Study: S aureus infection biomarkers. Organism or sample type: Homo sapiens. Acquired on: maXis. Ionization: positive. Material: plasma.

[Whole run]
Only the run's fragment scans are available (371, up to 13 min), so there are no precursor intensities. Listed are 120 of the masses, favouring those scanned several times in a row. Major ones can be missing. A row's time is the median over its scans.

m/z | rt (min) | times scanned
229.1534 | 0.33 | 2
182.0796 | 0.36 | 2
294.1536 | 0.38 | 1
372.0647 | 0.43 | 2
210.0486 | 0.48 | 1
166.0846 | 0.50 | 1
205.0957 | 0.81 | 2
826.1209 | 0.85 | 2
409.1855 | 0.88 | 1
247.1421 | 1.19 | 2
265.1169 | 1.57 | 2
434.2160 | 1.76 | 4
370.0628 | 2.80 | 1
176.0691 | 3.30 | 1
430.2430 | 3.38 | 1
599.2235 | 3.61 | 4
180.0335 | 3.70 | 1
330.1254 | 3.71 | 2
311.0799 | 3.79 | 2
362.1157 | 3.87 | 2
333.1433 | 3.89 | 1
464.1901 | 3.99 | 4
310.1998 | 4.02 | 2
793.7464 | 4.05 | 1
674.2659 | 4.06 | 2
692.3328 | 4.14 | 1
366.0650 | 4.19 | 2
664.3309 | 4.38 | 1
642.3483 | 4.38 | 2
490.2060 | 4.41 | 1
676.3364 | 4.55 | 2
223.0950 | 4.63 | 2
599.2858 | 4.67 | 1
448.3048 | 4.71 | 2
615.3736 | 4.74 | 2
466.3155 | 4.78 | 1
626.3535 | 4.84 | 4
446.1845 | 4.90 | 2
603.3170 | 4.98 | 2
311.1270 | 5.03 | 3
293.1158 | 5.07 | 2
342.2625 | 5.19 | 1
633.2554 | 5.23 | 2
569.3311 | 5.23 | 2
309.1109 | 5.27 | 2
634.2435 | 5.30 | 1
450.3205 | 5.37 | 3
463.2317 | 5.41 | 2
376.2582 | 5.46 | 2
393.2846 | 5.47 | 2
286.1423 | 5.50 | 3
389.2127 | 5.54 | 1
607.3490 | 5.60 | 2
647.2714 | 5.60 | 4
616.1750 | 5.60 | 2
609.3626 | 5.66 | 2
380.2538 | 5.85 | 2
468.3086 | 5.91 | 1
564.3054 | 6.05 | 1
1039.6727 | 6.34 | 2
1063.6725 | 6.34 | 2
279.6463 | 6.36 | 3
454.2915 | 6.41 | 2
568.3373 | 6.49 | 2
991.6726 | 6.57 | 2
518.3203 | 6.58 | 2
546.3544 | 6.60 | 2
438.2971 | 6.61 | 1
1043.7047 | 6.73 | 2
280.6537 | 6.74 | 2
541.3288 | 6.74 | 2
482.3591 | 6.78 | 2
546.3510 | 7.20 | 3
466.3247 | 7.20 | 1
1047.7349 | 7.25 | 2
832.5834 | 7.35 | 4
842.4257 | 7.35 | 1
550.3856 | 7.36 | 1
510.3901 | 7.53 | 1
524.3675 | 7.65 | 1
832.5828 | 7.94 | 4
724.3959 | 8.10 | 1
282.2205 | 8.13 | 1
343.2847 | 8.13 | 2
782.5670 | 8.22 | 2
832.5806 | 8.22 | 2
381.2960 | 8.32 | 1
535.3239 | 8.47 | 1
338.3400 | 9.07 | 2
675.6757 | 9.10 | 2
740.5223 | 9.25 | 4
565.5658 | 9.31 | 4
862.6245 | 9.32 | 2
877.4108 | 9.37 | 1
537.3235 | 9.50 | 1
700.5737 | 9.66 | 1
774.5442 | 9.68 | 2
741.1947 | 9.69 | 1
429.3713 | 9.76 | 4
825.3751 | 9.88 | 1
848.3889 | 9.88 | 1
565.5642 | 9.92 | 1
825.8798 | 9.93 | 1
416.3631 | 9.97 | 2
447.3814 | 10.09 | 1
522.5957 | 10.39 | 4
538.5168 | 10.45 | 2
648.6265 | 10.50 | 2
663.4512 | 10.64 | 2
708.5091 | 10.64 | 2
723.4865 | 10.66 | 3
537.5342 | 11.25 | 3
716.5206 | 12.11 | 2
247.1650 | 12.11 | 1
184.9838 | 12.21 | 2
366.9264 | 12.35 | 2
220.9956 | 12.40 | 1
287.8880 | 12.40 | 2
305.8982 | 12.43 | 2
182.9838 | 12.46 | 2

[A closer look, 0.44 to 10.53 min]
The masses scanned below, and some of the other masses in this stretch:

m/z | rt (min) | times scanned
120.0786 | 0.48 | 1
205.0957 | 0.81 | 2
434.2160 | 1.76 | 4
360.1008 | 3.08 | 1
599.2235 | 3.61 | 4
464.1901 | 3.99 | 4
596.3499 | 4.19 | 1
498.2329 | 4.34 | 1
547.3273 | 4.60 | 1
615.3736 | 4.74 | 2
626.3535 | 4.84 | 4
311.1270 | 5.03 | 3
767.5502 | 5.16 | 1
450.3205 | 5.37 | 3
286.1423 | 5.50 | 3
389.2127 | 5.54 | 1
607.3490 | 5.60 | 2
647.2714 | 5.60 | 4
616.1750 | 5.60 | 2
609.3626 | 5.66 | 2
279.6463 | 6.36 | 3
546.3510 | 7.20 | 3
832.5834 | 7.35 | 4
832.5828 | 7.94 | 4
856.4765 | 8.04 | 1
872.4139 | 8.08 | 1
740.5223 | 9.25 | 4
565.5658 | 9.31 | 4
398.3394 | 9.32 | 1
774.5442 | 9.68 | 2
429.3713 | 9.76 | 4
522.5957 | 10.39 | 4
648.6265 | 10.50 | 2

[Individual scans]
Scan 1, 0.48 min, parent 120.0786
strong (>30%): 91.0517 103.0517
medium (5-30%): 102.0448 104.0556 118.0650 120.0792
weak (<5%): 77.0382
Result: Mass differences fit NH3 to 103.0517. Formula: undetermined. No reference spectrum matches.

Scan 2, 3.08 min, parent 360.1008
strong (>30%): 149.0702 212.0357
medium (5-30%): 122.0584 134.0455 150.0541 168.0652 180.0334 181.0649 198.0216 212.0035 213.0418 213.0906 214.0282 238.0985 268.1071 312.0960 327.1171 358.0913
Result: [M+H]+ of C17H17N3O4S, probably Omeprazole sulfide 5-carboxylic acid, COc1ccc2nc(SCc3ncc(C(=O)O)c(OC)c3C)[nH]c2c1. Estimated probability 0.79. Class: Benzimidazoles.
Candidates for C17H17N3O4S [M+H]+, with the chance of each: Omeprazole sulfide 5-carboxylic acid, COc1ccc2nc(SCc3ncc(C(=O)O)c(OC)c3C)[nH]c2c1: 0.79; COC(=O)c1c[nH]c(CSc2nc3ccc(OC)cc3[nH]2)c(C)c1=O (in silico): 0.04; something else: 0.17
Peaks: 122.0584 C7H8NO+; 134.0455 C7H6N2O+•; 149.0702 C8H9N2O+ (piece *c1nc2ccc(OC)cc2[nH]1); 150.0541 C8H8NO2+; 180.0334 C8H8N2OS+•; 198.0216 C11H6N2S+•; 212.0357 C9H10NO3S+ (piece *SCc1ncc(C(=O)O)c(OC)c1C); 312.0960 C16H14N3O4+ loss of CH4S; 327.1171 C17H17N3O4+•

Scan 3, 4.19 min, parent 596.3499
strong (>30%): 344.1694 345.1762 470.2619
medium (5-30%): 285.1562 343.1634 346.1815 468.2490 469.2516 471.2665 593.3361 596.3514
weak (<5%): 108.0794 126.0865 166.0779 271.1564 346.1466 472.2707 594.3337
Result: Formula: undetermined. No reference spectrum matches.

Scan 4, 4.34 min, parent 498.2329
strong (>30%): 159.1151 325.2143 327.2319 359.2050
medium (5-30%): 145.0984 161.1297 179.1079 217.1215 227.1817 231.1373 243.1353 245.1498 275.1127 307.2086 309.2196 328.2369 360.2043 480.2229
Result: Fragments with one fitting formula: 159.1151 C12H15+. Formula: undetermined. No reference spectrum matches.

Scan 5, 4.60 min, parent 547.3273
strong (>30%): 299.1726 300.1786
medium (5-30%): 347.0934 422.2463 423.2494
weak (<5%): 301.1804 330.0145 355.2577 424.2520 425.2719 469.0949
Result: Ion C32H43N4O4+, likely [M+H]+ of C32H42N4O4; structure open. Estimated probability 0.80.
Peaks: 299.1726 C18H23N2O2+; 355.2577 C19H35N2O4+; 422.2463 C30H32NO+; 423.2494 C27H35O4+

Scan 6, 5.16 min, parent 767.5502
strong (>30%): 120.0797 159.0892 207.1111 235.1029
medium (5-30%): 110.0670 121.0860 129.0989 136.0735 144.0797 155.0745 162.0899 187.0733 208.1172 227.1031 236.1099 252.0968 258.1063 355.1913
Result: Fragments with one fitting formula: 144.0797 C10H10N+, 120.0797 C8H10N+. Formula: undetermined. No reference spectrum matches.

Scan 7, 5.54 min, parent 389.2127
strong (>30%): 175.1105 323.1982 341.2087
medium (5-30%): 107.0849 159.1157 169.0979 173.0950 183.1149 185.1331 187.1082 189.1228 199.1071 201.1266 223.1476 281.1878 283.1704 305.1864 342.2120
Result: Best ion formula, uncertain: C23H33O3S+. Estimated probability 0.59.
Candidates for C23H32O3S [M+H]+, with the chance of each: 7-thiomethylspironolactone, CSC1CC2=CC(=O)CCC2(C)C2CCC3(C)C(CCC34CCC(=O)O4)C12: 0.34; CSC1C=C2CC(=O)CCC2(C)C2CCC3(C)C(CCC34CCC(=O)O4)C12: 0.06; something else: 0.60
Peaks: 107.0849 C8H11+; 159.1157 C12H15+; 173.0950 C12H13O+; 175.1105 C12H15O+; 183.1149 C14H15+; 185.1331 C11H21S+; 201.1266 C14H17O+; 281.1878 C20H25O+; 283.1704 C16H27O2S+; 305.1864 C22H25O+; 323.1982 C22H27O2+; 341.2087 C22H29O3+ loss of CH4S

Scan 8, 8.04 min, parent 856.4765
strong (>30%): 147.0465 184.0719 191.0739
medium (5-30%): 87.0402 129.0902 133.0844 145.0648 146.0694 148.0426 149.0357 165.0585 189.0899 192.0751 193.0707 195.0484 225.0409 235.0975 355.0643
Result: Fragments with one fitting formula: 129.0902 C7H13O2+. Formula: undetermined. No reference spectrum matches.

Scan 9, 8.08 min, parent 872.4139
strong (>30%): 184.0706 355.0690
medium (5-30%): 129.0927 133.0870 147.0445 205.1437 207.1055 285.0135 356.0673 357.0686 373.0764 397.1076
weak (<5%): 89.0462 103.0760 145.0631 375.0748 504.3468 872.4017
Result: Likely siloxane background ion. Estimated probability 0.95.

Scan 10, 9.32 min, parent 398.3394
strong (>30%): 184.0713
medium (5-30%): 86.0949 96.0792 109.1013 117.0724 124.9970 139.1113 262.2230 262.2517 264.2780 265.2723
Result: Fragments with one fitting formula: 139.1113 C9H15O+, 96.0792 C6H10N+, 86.0949 C5H12N+. Formula: undetermined. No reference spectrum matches.

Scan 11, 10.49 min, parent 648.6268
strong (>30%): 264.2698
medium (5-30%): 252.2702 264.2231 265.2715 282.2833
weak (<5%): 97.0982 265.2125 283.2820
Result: Best ion formula, uncertain: C42H82NO3+. A better scan would help confirm this.

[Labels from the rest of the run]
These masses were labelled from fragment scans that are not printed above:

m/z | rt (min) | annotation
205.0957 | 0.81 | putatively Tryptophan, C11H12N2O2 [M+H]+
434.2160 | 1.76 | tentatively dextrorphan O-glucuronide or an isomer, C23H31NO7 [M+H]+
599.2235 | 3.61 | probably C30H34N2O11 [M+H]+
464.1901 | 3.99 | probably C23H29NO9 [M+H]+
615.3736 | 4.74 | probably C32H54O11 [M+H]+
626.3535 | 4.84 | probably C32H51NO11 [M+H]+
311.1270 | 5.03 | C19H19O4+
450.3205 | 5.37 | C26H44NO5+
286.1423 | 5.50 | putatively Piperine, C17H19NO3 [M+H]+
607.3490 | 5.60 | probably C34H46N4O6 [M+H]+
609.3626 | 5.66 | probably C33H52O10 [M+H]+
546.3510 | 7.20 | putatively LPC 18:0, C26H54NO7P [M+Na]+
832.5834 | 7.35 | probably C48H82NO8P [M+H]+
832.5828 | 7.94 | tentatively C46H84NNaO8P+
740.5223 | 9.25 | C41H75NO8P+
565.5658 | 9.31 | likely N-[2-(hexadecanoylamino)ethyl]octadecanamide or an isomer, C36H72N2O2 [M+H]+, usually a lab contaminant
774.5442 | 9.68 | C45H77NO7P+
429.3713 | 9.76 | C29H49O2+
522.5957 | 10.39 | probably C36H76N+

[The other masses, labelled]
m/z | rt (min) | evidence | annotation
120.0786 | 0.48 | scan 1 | unknown
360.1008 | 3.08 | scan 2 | likely Omeprazole sulfide 5-carboxylic acid, C17H17N3O4S [M+H]+
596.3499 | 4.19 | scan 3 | unknown
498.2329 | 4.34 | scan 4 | unknown
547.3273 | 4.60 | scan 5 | probably C32H42N4O4 [M+H]+
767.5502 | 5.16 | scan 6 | unknown
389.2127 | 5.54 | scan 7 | tentatively C23H33O3S+
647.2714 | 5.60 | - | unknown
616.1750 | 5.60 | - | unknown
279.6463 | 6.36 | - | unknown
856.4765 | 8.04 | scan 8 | unknown
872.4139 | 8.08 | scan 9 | probably a siloxane background ion
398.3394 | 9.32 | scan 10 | unknown
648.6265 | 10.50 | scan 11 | tentatively C42H82NO3+